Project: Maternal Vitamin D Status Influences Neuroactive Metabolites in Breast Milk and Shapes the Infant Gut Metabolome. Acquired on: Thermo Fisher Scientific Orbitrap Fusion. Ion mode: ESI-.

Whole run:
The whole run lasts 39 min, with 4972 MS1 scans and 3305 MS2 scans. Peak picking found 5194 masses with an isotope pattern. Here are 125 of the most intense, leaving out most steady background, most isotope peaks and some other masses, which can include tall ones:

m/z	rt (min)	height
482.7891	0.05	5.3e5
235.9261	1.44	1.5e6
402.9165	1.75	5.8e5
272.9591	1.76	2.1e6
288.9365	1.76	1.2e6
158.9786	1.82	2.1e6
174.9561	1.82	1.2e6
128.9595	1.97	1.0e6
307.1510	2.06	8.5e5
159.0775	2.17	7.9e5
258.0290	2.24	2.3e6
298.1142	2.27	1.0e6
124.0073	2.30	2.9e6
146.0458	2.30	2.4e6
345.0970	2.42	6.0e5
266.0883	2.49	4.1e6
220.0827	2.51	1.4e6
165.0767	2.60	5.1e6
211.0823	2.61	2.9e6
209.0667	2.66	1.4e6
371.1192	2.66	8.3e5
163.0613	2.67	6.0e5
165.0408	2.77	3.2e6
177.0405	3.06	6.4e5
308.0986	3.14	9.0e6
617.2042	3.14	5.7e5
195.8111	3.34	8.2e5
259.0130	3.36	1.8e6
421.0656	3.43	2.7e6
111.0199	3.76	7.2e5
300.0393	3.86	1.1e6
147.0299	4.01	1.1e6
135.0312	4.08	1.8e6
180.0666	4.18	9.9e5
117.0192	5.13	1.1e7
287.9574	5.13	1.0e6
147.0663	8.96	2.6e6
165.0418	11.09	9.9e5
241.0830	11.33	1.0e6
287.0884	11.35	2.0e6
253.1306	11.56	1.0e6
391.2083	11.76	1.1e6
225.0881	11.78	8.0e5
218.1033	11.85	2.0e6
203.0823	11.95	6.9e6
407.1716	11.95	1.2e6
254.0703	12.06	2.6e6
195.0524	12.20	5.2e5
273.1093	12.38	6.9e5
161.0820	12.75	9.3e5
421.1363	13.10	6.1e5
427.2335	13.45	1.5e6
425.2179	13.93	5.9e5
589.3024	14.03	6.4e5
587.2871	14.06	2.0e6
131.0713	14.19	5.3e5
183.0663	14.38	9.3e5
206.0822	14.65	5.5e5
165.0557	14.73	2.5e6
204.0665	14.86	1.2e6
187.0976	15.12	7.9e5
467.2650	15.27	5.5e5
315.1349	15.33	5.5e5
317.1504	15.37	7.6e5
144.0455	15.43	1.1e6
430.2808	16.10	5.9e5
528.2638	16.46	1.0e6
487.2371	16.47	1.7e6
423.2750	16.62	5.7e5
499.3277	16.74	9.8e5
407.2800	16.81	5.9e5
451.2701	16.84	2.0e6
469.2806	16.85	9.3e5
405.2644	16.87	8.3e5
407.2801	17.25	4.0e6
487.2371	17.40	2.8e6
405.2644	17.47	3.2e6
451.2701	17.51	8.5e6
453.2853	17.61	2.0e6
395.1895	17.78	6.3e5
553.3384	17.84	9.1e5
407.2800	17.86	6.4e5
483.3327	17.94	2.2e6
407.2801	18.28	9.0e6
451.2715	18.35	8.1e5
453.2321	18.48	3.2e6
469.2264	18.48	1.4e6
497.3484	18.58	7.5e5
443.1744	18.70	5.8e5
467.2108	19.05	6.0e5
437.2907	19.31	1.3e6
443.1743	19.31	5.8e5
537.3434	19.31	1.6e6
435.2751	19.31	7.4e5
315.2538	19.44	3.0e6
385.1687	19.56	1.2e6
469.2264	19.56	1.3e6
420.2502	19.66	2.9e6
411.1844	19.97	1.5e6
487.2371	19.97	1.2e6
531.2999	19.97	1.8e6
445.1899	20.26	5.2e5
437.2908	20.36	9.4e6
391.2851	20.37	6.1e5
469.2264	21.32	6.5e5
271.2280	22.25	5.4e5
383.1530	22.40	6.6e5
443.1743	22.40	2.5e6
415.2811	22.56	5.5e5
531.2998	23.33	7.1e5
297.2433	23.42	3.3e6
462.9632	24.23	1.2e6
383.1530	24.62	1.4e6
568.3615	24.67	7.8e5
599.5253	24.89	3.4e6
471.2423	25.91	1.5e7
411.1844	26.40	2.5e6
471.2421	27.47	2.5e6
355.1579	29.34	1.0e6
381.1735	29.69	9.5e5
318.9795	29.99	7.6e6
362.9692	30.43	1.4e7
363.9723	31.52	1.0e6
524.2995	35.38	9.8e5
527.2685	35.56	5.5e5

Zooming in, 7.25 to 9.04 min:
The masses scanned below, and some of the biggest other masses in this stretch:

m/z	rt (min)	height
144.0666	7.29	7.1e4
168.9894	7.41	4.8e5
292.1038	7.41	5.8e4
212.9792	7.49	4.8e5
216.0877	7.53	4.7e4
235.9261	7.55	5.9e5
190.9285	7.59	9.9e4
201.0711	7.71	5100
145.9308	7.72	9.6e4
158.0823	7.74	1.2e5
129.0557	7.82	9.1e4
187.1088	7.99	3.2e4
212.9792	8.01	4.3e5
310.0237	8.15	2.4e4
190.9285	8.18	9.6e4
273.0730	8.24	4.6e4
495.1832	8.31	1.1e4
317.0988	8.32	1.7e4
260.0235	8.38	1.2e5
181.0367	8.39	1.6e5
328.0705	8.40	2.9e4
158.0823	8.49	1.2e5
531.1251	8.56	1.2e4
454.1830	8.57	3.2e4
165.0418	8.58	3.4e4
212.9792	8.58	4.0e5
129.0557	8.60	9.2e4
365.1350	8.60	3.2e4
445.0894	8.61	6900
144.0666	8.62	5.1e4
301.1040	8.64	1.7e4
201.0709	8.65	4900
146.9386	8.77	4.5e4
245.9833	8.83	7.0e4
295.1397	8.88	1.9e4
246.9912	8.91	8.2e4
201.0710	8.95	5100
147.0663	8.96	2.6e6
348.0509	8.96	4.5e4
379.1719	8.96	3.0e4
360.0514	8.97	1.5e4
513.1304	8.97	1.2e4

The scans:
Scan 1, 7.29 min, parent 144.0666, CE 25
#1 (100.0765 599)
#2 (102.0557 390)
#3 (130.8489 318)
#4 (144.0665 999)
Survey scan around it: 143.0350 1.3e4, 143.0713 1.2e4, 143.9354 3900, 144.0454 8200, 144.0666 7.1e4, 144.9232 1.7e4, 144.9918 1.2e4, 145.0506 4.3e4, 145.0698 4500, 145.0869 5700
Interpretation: Ion C6H10NO3-, likely [M-H]- of C6H11NO3; structure open. Estimated probability 0.97.
Chance of each structure for C6H11NO3 [M-H]-: 4-acetamidobutanoate, CC(=O)NCCCC(=O)O (0.48); 2-acetamidobutanoic acid, CCC(NC(C)=O)C(=O)O (0.12); something else (0.40)
Peak assignments: 100.0765 C5H10NO- (loss of CO2); 102.0557 C4H8NO2- (loss of C2H2O); 144.0665 C6H10NO3- (precursor)

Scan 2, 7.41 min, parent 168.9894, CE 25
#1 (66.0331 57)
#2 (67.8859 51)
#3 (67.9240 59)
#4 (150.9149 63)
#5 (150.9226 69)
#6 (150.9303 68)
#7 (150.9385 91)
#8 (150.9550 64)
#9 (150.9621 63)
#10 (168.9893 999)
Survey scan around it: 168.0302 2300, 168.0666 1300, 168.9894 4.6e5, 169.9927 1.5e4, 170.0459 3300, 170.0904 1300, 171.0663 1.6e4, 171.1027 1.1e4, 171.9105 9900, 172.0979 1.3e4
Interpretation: Reads as inorganic or metal-containing ion. Estimated probability 0.65.

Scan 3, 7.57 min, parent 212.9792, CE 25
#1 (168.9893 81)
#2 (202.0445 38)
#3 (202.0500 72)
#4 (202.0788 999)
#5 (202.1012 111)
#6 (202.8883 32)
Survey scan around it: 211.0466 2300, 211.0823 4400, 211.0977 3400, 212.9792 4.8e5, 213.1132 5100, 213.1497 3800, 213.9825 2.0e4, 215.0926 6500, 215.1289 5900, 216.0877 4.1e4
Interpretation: Composition C4F7O2-; not identified further. Much of the strong signal is not assigned to this ion.

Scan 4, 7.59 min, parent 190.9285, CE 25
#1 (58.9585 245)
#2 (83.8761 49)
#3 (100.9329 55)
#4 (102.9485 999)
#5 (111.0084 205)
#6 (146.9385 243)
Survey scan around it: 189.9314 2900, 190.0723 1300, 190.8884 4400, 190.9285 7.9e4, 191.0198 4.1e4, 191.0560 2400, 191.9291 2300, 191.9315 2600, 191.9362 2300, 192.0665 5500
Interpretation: Reads as inorganic or metal-containing ion. Estimated probability 0.80.

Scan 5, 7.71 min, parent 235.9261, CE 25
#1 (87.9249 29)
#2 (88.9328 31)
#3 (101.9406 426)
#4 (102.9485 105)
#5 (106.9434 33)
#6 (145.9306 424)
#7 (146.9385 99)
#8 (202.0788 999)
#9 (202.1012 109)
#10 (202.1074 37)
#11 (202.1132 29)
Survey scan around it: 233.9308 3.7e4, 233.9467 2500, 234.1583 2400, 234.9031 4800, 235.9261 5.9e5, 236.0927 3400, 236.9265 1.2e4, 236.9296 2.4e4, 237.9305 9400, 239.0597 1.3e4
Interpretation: Reads as inorganic or metal-containing ion. Estimated probability 0.80.

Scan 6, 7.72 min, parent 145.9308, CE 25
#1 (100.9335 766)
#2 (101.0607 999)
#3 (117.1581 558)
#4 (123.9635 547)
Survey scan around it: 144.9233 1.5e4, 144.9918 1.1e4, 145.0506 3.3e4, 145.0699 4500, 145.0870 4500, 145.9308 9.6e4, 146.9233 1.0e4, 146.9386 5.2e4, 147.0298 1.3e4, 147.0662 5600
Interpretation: Reads as inorganic or metal-containing ion. This scan alone may not settle the call. Estimated probability 0.78.

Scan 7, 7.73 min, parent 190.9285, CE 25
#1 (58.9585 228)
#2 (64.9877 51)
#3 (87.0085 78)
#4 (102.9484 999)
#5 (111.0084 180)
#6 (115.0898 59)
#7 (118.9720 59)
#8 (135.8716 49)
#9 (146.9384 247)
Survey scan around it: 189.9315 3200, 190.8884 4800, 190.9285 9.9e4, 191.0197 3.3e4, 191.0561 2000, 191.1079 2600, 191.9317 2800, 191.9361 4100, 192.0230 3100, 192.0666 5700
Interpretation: Reads as inorganic or metal-containing ion. Estimated probability 0.80.

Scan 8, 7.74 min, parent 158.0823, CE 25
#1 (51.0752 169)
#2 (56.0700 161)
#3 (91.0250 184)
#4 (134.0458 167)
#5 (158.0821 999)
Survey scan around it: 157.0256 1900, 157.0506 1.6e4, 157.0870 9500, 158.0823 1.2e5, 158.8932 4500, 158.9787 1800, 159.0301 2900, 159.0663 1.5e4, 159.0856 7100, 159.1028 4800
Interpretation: Best ion formula, uncertain: C7H12NO3-.

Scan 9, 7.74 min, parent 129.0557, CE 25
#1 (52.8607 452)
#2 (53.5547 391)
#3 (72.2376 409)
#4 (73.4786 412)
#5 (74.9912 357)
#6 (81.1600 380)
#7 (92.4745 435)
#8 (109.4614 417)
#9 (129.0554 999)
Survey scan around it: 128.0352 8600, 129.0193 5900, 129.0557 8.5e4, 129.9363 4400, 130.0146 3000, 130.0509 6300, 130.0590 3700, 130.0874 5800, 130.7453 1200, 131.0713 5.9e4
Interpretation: Composition C6H9O3-; not identified further. This scan alone may not settle the call. Much of the strong signal is not assigned to this ion.

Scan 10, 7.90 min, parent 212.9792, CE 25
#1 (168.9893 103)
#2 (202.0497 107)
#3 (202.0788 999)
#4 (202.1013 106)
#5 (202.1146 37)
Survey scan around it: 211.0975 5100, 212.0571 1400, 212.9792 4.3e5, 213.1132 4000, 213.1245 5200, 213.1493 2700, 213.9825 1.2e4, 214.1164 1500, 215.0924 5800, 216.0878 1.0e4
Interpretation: Composition C4F7O2-; not identified further. Much of the strong signal is not assigned to this ion.

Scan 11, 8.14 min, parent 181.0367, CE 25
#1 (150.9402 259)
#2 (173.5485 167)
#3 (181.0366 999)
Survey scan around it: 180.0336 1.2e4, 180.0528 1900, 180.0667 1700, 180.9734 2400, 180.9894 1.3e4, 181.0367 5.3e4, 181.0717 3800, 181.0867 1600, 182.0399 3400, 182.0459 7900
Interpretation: Composition C6H5N4O3-; not identified further. This scan alone may not settle the call.

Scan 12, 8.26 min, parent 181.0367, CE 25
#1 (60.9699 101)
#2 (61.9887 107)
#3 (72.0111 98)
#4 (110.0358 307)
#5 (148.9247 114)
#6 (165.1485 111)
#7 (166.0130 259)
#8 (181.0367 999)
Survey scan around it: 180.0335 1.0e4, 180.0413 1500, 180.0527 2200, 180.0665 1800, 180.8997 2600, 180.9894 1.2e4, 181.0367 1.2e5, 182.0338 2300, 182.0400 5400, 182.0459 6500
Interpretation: Composition C6H5N4O3-; not identified further. Estimated probability 0.99.
Peak assignments: 110.0358 C4H4N3O- (loss of C2HNO2); 181.0367 C6H5N4O3- (precursor)

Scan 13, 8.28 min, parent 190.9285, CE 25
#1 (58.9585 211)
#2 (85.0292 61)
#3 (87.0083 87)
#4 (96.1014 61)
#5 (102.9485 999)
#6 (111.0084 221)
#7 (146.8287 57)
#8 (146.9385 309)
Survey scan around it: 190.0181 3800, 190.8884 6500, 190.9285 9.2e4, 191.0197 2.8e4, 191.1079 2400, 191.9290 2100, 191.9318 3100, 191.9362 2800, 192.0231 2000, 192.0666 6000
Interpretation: Reads as inorganic or metal-containing ion. Estimated probability 0.80.

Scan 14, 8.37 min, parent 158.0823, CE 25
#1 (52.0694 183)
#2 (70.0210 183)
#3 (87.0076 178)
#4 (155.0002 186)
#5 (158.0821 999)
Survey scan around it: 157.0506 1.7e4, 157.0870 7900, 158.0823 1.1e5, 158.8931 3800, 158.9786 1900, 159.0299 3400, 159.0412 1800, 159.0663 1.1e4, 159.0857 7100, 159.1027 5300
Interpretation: Best ion formula, uncertain: C7H12NO3-.

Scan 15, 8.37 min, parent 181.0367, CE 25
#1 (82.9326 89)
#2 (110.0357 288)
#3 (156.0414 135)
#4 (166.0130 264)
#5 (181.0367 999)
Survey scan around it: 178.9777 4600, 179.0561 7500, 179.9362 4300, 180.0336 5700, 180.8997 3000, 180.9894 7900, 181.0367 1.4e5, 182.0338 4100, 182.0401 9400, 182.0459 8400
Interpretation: [M-H]- of C6H6N4O3; probably 7-Methyluric acid, Cn1c(=O)[nH]c2[nH]c(=O)[nH]c(=O)c21 or a near isomer. Estimated probability 0.81. Likely class: Imidazopyrimidines.
Chance of each structure for C6H6N4O3 [M-H]-: 7-Methyluric acid, Cn1c(=O)[nH]c2[nH]c(=O)[nH]c(=O)c21 (0.48); 9-Methyluric acid, Cn1c(=O)[nH]c2c(=O)[nH]c(=O)[nH]c21 (0.13); 6-hydroxy-2-methyl-4H-pyrazolo[4,3-d]pyrimidine-5,7-dione, Cn1cc2[nH]c(=O)n(O)c(=O)c2n1 (0.06); something else (0.33)
Peak assignments: 110.0357 C4H4N3O- (loss of C2HNO2); 181.0367 C6H5N4O3- (precursor)

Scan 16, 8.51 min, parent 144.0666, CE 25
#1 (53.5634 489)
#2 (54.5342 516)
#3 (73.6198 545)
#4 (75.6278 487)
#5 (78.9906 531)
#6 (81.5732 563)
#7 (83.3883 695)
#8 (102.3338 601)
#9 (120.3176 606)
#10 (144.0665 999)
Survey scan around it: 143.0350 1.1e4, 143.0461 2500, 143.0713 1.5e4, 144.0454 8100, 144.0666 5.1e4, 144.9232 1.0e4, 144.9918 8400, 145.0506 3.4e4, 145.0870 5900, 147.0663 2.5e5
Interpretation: Best ion formula, uncertain: C6H10NO3-. This scan alone may not settle the call. Much of the strong signal is not assigned to this ion.

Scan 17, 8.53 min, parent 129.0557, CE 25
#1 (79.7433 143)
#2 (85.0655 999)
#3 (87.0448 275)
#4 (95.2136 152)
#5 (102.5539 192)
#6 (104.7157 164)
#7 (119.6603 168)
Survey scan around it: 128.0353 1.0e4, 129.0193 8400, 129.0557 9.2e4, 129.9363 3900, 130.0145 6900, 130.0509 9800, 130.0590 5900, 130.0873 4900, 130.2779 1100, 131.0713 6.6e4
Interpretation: Ion C6H9O3-, likely [M-H]- of C6H10O3; structure open. Estimated probability 0.96.
Peak assignments: 85.0655 C5H9O- (loss of CO2); 87.0448 C4H7O2- (loss of C2H2O)

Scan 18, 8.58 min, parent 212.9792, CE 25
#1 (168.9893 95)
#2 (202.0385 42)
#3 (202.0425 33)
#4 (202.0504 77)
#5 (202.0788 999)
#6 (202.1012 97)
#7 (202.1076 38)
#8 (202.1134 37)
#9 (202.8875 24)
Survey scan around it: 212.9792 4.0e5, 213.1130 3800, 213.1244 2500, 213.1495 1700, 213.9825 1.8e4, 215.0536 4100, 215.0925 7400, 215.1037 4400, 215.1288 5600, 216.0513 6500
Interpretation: Composition C4F7O2-; not identified further. Much of the strong signal is not assigned to this ion.

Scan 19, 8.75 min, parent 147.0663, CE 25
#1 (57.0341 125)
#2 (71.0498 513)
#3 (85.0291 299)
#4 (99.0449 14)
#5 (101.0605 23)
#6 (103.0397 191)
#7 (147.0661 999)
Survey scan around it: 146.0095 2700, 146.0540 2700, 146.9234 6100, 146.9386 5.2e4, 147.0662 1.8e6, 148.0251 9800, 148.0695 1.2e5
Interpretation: Composition C6H11O4-; not identified further. Estimated probability 1.00.
Peak assignments: 57.0341 C3H5O- (loss of C3H6O3); 71.0498 C4H7O- (loss of C2H4O3); 85.0291 C4H5O2- (loss of C2H6O2); 101.0605 C5H9O2- (loss of CH2O2); 103.0397 C4H7O3- (loss of C2H4O); 147.0661 C6H11O4- (precursor)

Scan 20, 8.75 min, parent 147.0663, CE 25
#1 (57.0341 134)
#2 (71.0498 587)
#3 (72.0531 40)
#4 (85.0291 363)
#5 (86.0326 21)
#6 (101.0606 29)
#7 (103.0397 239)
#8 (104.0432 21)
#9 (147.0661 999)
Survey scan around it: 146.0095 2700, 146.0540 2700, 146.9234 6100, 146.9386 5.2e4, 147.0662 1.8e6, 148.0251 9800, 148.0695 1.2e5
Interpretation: Composition C6H11O4-; not identified further. Estimated probability 1.00.
Peak assignments: 57.0341 C3H5O- (loss of C3H6O3); 71.0498 C4H7O- (loss of C2H4O3); 85.0291 C4H5O2- (loss of C2H6O2); 101.0606 C5H9O2- (loss of CH2O2); 103.0397 C4H7O3- (loss of C2H4O); 147.0661 C6H11O4- (precursor)

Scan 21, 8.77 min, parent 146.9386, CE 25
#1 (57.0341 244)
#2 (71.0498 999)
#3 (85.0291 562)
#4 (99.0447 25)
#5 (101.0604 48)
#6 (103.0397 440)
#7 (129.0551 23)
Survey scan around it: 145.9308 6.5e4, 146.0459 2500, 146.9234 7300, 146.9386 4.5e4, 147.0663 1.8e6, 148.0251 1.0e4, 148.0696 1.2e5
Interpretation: No confident formula. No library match. The spectrum may be mixed.

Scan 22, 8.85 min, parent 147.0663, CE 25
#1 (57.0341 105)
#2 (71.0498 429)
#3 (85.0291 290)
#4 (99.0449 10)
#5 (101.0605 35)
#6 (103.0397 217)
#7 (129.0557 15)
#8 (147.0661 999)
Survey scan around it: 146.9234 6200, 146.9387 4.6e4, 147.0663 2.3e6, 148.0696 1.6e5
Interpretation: Composition C6H11O4-; not identified further. Estimated probability 1.00.
Peak assignments: 57.0341 C3H5O- (loss of C3H6O3); 71.0498 C4H7O- (loss of C2H4O3); 85.0291 C4H5O2- (loss of C2H6O2); 101.0605 C5H9O2- (loss of CH2O2); 103.0397 C4H7O3- (loss of C2H4O); 147.0661 C6H11O4- (precursor)

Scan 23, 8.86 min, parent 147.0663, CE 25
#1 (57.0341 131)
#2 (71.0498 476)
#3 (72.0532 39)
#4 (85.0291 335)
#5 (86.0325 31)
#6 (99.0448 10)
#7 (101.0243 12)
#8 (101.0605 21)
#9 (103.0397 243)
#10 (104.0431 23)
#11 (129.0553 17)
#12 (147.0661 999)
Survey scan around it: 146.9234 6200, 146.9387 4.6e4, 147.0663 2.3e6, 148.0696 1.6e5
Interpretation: Composition C6H11O4-; not identified further. Estimated probability 1.00.
Peak assignments: 57.0341 C3H5O- (loss of C3H6O3); 71.0498 C4H7O- (loss of C2H4O3); 85.0291 C4H5O2- (loss of C2H6O2); 101.0605 C5H9O2- (loss of CH2O2); 103.0397 C4H7O3- (loss of C2H4O); 147.0661 C6H11O4- (precursor)

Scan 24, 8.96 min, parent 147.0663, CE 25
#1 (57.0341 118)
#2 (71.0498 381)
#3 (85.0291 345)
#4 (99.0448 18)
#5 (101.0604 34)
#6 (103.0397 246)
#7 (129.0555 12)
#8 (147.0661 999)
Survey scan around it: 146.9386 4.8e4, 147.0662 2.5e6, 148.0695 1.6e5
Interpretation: Composition C6H11O4-; not identified further. Estimated probability 1.00.
Peak assignments: 57.0341 C3H5O- (loss of C3H6O3); 71.0498 C4H7O- (loss of C2H4O3); 85.0291 C4H5O2- (loss of C2H6O2); 99.0448 C5H7O2- (loss of CH4O2); 101.0604 C5H9O2- (loss of CH2O2); 103.0397 C4H7O3- (loss of C2H4O); 147.0661 C6H11O4- (precursor)

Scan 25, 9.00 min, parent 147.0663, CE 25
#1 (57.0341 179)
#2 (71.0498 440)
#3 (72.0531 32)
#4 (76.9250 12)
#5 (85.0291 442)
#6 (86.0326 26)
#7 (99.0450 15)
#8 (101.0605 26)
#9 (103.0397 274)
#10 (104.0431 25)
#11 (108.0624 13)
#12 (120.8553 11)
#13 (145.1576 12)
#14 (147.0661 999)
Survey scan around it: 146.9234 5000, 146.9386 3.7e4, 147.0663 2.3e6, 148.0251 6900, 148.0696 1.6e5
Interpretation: Composition C6H11O4-; not identified further. Estimated probability 1.00.
Peak assignments: 57.0341 C3H5O- (loss of C3H6O3); 71.0498 C4H7O- (loss of C2H4O3); 85.0291 C4H5O2- (loss of C2H6O2); 101.0605 C5H9O2- (loss of CH2O2); 103.0397 C4H7O3- (loss of C2H4O); 147.0661 C6H11O4- (precursor)

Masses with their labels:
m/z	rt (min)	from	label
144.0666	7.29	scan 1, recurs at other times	probably C6H11NO3 [M-H]- (perhaps background, or a peak's tail)
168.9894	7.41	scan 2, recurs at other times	probably an inorganic or metal-containing ion (perhaps background, or a peak's tail)
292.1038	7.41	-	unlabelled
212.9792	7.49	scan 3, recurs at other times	probably C4F7O2- (the spectrum may be mixed) (perhaps background, or a peak's tail)
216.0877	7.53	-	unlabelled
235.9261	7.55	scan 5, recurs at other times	probably an inorganic or metal-containing ion (perhaps background, or a peak's tail)
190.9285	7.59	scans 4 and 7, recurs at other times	probably an inorganic or metal-containing ion (perhaps background, or a peak's tail)
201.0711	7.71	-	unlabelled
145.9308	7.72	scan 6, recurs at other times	probably an inorganic or metal-containing ion (perhaps background, or a peak's tail)
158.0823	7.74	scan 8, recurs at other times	tentatively C7H12NO3- (perhaps background, or a peak's tail)
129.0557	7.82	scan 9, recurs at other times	probably C6H9O3- (the spectrum may be mixed) (perhaps background, or a peak's tail)
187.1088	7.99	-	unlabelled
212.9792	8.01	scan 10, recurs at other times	probably C4F7O2- (the spectrum may be mixed) (perhaps background, or a peak's tail)
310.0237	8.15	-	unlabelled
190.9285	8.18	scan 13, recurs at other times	probably an inorganic or metal-containing ion (perhaps background, or a peak's tail)
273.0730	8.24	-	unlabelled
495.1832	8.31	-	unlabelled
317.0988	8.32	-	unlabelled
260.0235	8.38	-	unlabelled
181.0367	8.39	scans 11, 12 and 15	likely 7-Methyluric acid or an isomer, C6H6N4O3 [M-H]-
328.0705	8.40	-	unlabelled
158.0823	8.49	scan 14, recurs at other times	tentatively C7H12NO3- (perhaps background, or a peak's tail)
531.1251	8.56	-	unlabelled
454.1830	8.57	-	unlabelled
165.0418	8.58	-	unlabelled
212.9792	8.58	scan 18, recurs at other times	probably C4F7O2- (the spectrum may be mixed) (perhaps background, or a peak's tail)
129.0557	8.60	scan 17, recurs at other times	probably C6H10O3 [M-H]- (perhaps background, or a peak's tail)
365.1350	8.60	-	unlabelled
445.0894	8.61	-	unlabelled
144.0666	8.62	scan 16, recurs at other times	tentatively C6H10NO3- (the spectrum may be mixed) (perhaps background, or a peak's tail)
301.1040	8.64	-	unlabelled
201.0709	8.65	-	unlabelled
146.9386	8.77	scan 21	unlabelled
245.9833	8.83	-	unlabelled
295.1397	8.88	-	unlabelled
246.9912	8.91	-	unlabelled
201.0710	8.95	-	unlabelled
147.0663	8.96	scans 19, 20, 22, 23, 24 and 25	C6H11O4-
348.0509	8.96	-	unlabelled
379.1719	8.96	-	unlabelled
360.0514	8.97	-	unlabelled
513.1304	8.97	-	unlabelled